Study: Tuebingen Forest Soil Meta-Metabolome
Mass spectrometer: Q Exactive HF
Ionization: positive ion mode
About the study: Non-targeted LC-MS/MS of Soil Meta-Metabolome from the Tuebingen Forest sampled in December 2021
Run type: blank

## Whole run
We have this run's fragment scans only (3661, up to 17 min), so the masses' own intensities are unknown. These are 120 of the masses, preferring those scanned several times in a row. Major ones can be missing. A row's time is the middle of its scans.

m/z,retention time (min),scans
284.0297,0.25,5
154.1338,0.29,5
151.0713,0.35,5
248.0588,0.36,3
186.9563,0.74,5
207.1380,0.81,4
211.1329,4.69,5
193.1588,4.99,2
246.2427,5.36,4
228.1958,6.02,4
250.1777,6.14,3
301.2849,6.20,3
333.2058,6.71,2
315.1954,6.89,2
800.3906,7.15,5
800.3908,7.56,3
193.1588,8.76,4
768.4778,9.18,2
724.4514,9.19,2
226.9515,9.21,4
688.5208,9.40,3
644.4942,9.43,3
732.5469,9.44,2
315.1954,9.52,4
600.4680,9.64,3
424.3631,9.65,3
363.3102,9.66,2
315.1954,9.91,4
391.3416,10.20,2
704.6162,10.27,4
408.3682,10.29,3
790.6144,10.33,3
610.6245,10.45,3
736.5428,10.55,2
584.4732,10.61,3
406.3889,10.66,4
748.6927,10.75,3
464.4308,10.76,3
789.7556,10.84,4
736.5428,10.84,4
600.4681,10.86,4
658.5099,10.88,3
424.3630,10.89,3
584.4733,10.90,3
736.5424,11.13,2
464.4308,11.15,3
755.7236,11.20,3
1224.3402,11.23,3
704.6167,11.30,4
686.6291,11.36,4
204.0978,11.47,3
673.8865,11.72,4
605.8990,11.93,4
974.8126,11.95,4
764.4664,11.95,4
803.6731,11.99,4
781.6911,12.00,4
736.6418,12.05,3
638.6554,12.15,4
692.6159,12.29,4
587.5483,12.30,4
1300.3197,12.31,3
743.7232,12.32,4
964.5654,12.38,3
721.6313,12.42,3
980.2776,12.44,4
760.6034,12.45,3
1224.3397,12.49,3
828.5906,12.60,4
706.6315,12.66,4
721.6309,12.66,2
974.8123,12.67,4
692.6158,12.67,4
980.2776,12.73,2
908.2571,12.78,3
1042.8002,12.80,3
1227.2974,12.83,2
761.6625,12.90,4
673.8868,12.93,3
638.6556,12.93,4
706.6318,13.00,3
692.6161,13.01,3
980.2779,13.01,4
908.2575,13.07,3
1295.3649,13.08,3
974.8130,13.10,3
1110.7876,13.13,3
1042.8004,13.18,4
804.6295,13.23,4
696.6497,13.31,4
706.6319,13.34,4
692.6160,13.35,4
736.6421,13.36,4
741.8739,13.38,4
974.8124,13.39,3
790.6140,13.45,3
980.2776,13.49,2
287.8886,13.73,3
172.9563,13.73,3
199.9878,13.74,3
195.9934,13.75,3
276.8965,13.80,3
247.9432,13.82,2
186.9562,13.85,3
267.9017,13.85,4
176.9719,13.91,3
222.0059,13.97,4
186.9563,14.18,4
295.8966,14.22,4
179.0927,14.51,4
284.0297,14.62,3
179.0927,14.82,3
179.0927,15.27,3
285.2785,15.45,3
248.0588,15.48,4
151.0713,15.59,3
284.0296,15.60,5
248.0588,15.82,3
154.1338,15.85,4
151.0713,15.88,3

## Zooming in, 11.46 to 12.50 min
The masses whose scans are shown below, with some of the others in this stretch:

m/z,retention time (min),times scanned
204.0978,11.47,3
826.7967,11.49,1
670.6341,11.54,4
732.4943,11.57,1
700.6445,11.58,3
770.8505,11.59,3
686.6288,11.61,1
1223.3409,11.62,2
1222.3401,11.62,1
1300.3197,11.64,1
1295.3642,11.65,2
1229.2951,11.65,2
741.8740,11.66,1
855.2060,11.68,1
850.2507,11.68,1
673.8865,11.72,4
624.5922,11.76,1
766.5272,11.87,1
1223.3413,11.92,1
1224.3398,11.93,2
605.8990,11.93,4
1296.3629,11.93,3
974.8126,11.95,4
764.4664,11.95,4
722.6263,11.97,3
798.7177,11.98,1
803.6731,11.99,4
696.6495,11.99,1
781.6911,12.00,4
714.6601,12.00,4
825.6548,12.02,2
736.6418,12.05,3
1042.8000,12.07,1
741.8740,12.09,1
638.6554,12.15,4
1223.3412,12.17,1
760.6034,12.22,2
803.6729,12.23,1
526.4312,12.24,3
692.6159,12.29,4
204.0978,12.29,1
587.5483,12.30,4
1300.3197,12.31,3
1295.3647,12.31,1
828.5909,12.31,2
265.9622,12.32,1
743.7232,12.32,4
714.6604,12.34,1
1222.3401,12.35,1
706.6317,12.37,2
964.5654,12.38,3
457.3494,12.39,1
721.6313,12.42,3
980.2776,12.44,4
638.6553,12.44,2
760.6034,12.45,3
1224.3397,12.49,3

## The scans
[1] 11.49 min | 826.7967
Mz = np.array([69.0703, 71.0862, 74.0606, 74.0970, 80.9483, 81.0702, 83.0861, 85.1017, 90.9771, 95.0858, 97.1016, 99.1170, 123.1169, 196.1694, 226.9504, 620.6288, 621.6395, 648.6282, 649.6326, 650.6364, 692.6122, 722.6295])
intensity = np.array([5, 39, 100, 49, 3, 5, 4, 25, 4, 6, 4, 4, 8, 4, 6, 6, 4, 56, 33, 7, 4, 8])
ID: By mass alone: 123.1169 C9H15+, 95.0858 C7H11+, 85.1017 C6H13+, 81.0702 C6H9+, 74.0970 C4H12N+, 74.0606 C3H8NO+, 71.0862 C5H11+.

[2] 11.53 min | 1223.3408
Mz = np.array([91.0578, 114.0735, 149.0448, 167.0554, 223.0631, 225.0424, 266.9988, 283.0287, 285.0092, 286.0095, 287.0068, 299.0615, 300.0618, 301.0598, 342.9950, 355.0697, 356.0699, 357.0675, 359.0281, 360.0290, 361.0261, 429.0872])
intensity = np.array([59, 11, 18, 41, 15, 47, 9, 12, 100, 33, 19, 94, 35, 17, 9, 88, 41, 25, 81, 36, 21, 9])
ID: Reads as siloxane background ion.

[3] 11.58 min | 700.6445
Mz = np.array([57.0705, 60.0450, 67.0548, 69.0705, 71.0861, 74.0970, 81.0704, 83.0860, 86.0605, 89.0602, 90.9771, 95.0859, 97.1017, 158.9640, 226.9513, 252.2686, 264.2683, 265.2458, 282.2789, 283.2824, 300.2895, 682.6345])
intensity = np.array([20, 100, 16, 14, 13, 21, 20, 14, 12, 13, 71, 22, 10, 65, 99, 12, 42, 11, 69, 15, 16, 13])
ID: Ion formula probably C42H86NO6+. Another ion of the same compound would help confirm this.
Peak assignments: m/z 57.0705 C4H9+; m/z 60.0450 C2H6NO+; m/z 67.0548 C5H7+; m/z 69.0705 C5H9+; m/z 71.0861 C5H11+; m/z 74.0970 C4H12N+; m/z 81.0704 C6H9+; m/z 83.0860 C6H11+; m/z 86.0605 C4H8NO+; m/z 95.0859 C7H11+; m/z 97.1017 C7H13+; m/z 252.2686 C17H34N+; m/z 264.2683 C18H34N+; m/z 282.2789 C18H36NO+; m/z 682.6345 C42H84NO5+ loss of H2O

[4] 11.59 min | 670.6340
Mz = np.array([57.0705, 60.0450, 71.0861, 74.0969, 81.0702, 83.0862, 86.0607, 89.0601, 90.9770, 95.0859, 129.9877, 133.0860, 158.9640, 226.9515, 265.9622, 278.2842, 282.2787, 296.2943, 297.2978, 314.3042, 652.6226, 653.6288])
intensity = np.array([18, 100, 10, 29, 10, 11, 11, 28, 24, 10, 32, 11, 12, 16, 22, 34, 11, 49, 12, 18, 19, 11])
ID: Probably Cer 41:0;O4, C41H83NO5, as [M+H]+.
Peak assignments: m/z 57.0705 C4H9+; m/z 60.0450 C2H6NO+; m/z 71.0861 C5H11+; m/z 74.0969 C4H12N+; m/z 81.0702 C6H9+; m/z 83.0862 C6H11+; m/z 86.0607 C4H8NO+; m/z 95.0859 C7H11+; m/z 278.2842 C19H36N+

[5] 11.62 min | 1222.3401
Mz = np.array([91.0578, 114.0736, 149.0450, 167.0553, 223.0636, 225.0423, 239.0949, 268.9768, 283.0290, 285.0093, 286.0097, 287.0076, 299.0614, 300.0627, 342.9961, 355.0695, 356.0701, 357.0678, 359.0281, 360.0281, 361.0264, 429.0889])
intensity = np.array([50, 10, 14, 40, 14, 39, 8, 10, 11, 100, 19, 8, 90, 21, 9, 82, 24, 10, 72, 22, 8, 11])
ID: Reads as siloxane background ion.

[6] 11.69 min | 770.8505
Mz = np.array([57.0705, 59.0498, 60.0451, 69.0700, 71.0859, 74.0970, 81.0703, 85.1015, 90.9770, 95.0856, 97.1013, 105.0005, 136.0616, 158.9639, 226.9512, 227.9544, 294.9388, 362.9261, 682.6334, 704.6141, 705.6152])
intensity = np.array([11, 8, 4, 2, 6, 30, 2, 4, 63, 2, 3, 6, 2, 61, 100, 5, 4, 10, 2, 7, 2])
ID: By mass alone: 74.0970 C4H12N+, 71.0859 C5H11+, 57.0705 C4H9+.

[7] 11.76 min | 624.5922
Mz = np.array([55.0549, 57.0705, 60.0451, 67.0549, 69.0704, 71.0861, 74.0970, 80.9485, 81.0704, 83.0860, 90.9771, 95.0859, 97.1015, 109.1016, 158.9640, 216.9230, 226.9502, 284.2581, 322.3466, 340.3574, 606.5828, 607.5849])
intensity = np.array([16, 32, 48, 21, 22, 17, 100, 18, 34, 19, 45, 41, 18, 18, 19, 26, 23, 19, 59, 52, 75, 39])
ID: Probably Cer 39:1;O3, C39H77NO4, as [M+H]+.
Peak assignments: m/z 55.0549 C4H7+; m/z 57.0705 C4H9+; m/z 60.0451 C2H6NO+; m/z 67.0549 C5H7+; m/z 69.0704 C5H9+; m/z 71.0861 C5H11+; m/z 74.0970 C4H12N+; m/z 81.0704 C6H9+; m/z 83.0860 C6H11+; m/z 95.0859 C7H11+; m/z 97.1015 C7H13+; m/z 109.1016 C8H13+; m/z 340.3574 C22H46NO+; m/z 606.5828 C39H76NO3+ loss of H2O

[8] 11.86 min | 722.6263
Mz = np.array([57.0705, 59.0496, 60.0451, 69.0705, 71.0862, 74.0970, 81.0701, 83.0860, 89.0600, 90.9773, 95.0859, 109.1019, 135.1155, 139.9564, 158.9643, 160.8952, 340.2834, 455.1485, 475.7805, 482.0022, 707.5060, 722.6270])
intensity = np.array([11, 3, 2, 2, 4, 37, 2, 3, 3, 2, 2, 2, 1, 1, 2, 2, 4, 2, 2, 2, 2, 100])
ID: Ion formula probably C42H85NNaO6+.
Peak assignments: m/z 57.0705 C4H9+; m/z 59.0496 C3H7O+; m/z 60.0451 C2H6NO+; m/z 69.0705 C5H9+; m/z 71.0862 C5H11+; m/z 74.0970 C4H12N+; m/z 81.0701 C6H9+; m/z 83.0860 C6H11+; m/z 95.0859 C7H11+; m/z 109.1019 C8H13+; m/z 340.2834 C18H39NNaO3+; m/z 722.6270 C42H85NNaO6+ precursor

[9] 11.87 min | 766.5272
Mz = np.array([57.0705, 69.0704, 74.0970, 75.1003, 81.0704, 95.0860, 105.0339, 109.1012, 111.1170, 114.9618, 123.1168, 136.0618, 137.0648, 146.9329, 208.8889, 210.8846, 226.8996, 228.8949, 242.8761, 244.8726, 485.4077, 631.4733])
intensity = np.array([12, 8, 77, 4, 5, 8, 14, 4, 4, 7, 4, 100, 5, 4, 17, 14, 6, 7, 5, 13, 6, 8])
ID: By mass alone: 136.0618 C5H6N5+, 95.0860 C7H11+, 81.0704 C6H9+, 74.0970 C4H12N+, 69.0704 C5H9+.

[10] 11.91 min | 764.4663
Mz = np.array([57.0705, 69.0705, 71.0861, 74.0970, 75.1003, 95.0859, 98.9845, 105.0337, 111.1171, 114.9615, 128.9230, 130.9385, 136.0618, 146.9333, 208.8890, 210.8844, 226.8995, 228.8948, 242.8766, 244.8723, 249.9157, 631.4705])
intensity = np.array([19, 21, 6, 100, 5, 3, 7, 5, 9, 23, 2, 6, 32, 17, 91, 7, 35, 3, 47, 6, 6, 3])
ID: By mass alone: 136.0618 C5H6N5+, 111.1171 C8H15+, 74.0970 C4H12N+, 71.0861 C5H11+, 69.0705 C5H9+.

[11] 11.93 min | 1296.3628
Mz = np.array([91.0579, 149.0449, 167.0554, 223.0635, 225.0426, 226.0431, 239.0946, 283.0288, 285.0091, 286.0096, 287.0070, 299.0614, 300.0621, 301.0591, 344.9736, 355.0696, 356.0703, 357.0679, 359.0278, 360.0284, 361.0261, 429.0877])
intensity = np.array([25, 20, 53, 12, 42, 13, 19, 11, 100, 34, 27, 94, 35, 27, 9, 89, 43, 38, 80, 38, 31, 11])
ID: Reads as siloxane background ion.

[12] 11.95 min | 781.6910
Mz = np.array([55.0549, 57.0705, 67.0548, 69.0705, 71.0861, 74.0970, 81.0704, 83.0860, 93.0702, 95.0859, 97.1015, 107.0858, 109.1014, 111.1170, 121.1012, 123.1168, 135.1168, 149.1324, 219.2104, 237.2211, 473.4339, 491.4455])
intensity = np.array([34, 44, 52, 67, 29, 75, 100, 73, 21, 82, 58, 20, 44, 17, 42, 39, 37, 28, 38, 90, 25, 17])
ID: By mass alone: 149.1324 C11H17+, 135.1168 C10H15+, 123.1168 C9H15+, 121.1012 C9H13+, 111.1170 C8H15+, 109.1014 C8H13+, 107.0858 C8H11+, 97.1015 C7H13+, 95.0859 C7H11+, 93.0702 C7H9+, 83.0860 C6H11+, 81.0704 C6H9+, 74.0970 C4H12N+, 71.0861 C5H11+, 69.0705 C5H9+, 67.0548 C5H7+.

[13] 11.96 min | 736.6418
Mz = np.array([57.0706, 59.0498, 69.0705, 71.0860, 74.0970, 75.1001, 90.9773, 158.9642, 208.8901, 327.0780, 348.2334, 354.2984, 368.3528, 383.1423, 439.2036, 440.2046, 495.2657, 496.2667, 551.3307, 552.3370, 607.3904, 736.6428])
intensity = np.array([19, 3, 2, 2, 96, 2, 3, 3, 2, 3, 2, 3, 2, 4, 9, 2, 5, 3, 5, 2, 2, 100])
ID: A weak lead: Cer 43:0;O5, C43H87NO6, [M+Na]+. Another ion of the same compound would help confirm this.
Peak assignments: m/z 57.0706 C4H9+; m/z 74.0970 C4H12N+; m/z 736.6428 C43H87NNaO6+ precursor

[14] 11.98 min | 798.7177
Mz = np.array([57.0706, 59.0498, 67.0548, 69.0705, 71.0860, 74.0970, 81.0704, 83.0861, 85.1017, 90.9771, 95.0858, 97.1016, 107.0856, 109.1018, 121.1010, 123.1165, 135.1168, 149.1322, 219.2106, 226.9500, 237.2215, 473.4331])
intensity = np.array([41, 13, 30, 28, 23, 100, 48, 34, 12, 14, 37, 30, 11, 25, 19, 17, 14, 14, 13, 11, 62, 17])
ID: Ion formula probably C48H96NO7+.
Peak assignments: m/z 57.0706 C4H9+; m/z 59.0498 C3H7O+; m/z 67.0548 C5H7+; m/z 69.0705 C5H9+; m/z 71.0860 C5H11+; m/z 81.0704 C6H9+; m/z 83.0861 C6H11+; m/z 85.1017 C6H13+; m/z 95.0858 C7H11+; m/z 97.1016 C7H13+; m/z 107.0856 C8H11+; m/z 109.1018 C8H13+; m/z 121.1010 C9H13+; m/z 123.1165 C9H15+; m/z 135.1168 C10H15+; m/z 149.1322 C11H17+; m/z 219.2106 C16H27+; m/z 237.2215 C16H29O+

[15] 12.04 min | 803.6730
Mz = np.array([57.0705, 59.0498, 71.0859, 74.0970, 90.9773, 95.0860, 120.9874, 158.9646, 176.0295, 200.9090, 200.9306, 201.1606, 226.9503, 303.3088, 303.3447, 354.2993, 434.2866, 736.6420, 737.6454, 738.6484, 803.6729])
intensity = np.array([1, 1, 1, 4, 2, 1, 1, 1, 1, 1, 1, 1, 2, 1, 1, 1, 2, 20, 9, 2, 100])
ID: By mass alone: 74.0970 C4H12N+, 57.0705 C4H9+.

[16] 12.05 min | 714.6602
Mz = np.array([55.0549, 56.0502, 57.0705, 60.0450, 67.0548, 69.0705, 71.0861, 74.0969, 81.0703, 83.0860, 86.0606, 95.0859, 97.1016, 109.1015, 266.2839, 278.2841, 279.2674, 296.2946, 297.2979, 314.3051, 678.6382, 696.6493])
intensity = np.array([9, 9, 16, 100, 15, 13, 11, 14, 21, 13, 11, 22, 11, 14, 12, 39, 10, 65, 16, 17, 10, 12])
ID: A weak lead: Cer 43:0;O5, C43H87NO6, [M+H]+.
Peak assignments: m/z 55.0549 C4H7+; m/z 56.0502 C3H6N+; m/z 57.0705 C4H9+; m/z 60.0450 C2H6NO+; m/z 67.0548 C5H7+; m/z 69.0705 C5H9+; m/z 71.0861 C5H11+; m/z 74.0969 C4H12N+; m/z 81.0703 C6H9+; m/z 83.0860 C6H11+; m/z 86.0606 C4H8NO+; m/z 95.0859 C7H11+; m/z 97.1016 C7H13+; m/z 109.1015 C8H13+; m/z 278.2841 C19H36N+; m/z 296.2946 C19H38NO+

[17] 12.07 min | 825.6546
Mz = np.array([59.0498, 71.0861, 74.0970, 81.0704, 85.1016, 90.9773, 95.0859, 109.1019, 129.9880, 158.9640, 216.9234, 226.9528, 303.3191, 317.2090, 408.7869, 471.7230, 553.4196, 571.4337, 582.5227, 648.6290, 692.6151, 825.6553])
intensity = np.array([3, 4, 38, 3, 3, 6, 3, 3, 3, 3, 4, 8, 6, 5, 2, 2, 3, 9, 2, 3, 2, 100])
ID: By mass alone: 95.0859 C7H11+, 85.1016 C6H13+, 81.0704 C6H9+, 74.0970 C4H12N+, 71.0861 C5H11+.

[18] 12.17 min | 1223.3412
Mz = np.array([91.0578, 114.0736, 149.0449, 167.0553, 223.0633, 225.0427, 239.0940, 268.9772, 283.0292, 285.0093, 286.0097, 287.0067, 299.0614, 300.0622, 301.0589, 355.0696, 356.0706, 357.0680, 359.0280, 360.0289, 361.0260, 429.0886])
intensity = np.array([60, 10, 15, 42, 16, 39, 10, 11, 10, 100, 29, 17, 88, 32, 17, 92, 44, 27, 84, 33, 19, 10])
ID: Reads as siloxane background ion.

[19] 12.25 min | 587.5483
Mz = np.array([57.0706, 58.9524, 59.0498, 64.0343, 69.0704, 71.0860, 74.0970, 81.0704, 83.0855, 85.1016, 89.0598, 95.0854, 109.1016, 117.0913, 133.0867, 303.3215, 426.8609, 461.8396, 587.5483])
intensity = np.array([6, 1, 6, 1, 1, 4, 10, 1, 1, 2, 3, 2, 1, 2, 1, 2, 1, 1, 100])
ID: By mass alone: 133.0867 C6H13O3+, 117.0913 C6H13O2+, 109.1016 C8H13+, 95.0854 C7H11+, 89.0598 C4H9O2+, 85.1016 C6H13+, 83.0855 C6H11+, 81.0704 C6H9+, 74.0970 C4H12N+, 71.0860 C5H11+, 69.0704 C5H9+.

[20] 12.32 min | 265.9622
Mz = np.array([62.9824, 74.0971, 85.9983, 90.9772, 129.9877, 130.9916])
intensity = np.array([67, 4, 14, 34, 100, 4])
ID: Reads as inorganic or metal-containing ion.

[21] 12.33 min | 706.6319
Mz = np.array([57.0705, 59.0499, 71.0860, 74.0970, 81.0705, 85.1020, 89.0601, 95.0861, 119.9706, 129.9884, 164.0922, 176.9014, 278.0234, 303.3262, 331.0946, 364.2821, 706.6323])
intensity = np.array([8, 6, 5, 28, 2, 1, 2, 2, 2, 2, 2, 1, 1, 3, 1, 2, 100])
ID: A weak lead: Cer 42:0;O4, C42H85NO5, [M+Na]+.
Peak assignments: m/z 57.0705 C4H9+; m/z 59.0499 C3H7O+; m/z 71.0860 C5H11+; m/z 74.0970 C4H12N+; m/z 81.0705 C6H9+; m/z 85.1020 C6H13+; m/z 95.0861 C7H11+; m/z 164.0922 C6H14NO4+; m/z 364.2821 C20H39NNaO3+; m/z 706.6323 C42H85NNaO5+ precursor

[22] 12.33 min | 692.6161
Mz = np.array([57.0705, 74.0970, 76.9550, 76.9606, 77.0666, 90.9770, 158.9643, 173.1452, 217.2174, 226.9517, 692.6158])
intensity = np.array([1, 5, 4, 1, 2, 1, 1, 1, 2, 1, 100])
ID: Ion formula probably C41H83NNaO5+. Another ion of the same compound would help confirm this.

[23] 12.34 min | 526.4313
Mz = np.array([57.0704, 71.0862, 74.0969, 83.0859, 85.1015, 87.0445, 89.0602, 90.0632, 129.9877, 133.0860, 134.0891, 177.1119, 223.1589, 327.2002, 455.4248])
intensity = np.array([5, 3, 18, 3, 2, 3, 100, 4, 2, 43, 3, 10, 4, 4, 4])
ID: Ion formula probably C27H60NO8+.
Peak assignments: m/z 57.0704 C4H9+
Possible structures for C27H56O8 [M+NH4]+ (probability): CCCCCCCCCCCCCOCCOCCOCCOCCOCCOCCOCCO 24%; CC(C)CCCCCCCCCCOCCOCCOCCOCCOCCOCCOCCO 3%; CCCCCCCCCCCC(C)OCCOCCOCCOCCOCCOCCOCCO (in silico) 3%; not listed 70%

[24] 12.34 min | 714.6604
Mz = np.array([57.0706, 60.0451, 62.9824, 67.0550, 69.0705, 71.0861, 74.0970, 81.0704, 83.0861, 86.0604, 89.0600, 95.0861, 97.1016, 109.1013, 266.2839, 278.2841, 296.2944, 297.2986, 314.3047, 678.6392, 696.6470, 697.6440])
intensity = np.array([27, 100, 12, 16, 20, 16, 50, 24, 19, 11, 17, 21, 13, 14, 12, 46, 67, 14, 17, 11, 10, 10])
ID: A weak lead: Cer 43:0;O5, C43H87NO6, [M+H]+.
Peak assignments: m/z 57.0706 C4H9+; m/z 60.0451 C2H6NO+; m/z 67.0550 C5H7+; m/z 69.0705 C5H9+; m/z 71.0861 C5H11+; m/z 74.0970 C4H12N+; m/z 81.0704 C6H9+; m/z 83.0861 C6H11+; m/z 86.0604 C4H8NO+; m/z 95.0861 C7H11+; m/z 97.1016 C7H13+; m/z 109.1013 C8H13+; m/z 278.2841 C19H36N+

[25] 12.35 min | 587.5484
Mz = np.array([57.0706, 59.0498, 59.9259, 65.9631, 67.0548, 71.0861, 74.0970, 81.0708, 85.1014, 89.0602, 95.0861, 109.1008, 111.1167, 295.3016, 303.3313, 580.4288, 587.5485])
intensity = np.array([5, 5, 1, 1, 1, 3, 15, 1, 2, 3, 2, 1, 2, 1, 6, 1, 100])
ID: By mass alone: 111.1167 C8H15+, 95.0861 C7H11+, 89.0602 C4H9O2+, 85.1014 C6H13+, 74.0970 C4H12N+, 71.0861 C5H11+, 67.0548 C5H7+, 59.0498 C3H7O+.

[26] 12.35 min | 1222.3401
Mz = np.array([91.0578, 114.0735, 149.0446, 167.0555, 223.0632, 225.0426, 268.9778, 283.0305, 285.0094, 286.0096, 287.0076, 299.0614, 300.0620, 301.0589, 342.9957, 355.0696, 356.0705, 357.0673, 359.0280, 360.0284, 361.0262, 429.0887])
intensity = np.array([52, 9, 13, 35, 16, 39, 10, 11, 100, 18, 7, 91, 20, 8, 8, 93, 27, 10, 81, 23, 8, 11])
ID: Reads as siloxane background ion.

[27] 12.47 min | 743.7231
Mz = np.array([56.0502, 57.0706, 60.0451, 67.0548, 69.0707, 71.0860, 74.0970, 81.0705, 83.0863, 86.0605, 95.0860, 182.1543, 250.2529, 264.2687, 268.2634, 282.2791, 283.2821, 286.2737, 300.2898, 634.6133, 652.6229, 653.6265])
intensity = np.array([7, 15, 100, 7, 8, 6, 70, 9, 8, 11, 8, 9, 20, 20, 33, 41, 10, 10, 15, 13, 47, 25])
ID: By mass alone: 95.0860 C7H11+, 86.0605 C4H8NO+, 81.0705 C6H9+, 74.0970 C4H12N+, 71.0860 C5H11+, 67.0548 C5H7+.

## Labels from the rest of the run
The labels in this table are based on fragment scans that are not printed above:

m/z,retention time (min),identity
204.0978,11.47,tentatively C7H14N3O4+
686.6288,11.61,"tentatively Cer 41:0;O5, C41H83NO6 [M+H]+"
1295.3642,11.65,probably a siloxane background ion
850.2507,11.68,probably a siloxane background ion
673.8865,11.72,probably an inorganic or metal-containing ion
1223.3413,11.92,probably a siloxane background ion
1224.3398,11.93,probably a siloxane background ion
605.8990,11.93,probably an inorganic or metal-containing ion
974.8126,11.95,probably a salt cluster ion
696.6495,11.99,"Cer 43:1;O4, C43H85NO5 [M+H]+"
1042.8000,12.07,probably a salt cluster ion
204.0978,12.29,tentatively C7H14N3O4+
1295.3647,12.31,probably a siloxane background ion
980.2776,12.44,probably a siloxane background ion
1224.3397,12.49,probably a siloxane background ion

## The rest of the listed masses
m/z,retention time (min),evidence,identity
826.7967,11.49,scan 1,unknown
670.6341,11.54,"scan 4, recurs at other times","likely Cer 41:0;O4, C41H83NO5 [M+H]+ (perhaps background, or a peak's tail)"
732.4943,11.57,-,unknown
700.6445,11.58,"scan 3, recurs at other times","tentatively C42H86NO6+ (perhaps background, or a peak's tail)"
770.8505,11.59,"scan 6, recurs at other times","unknown (perhaps background, or a peak's tail)"
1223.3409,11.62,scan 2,probably a siloxane background ion
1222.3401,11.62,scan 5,probably a siloxane background ion
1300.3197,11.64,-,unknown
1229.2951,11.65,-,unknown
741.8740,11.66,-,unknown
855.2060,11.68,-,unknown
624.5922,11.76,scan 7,"likely Cer 39:1;O3, C39H77NO4 [M+H]+"
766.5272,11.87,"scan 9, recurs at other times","unknown (perhaps background, or a peak's tail)"
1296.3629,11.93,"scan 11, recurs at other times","probably a siloxane background ion (perhaps background, or a peak's tail)"
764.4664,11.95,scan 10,unknown
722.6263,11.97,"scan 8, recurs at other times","tentatively C42H85NNaO6+ (perhaps background, or a peak's tail)"
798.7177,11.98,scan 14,tentatively C48H96NO7+
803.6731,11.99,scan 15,unknown
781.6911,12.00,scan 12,unknown
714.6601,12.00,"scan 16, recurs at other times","tentatively Cer 43:0;O5, C43H87NO6 [M+H]+ (perhaps background, or a peak's tail)"
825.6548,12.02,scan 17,unknown
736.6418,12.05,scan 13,"tentatively Cer 43:0;O5, C43H87NO6 [M+Na]+"
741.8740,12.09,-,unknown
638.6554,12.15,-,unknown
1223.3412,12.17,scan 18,probably a siloxane background ion
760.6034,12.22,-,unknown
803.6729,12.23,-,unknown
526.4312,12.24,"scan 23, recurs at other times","tentatively C27H60NO8+ (perhaps background, or a peak's tail)"
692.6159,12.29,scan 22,tentatively C41H83NNaO5+
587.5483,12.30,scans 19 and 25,unknown
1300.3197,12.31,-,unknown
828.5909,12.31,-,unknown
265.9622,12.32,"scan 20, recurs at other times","probably an inorganic or metal-containing ion (perhaps background, or a peak's tail)"
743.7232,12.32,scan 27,unknown
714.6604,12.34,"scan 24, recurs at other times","tentatively Cer 43:0;O5, C43H87NO6 [M+H]+ (perhaps background, or a peak's tail)"
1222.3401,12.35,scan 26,probably a siloxane background ion
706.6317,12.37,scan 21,"tentatively Cer 42:0;O4, C42H85NO5 [M+Na]+"
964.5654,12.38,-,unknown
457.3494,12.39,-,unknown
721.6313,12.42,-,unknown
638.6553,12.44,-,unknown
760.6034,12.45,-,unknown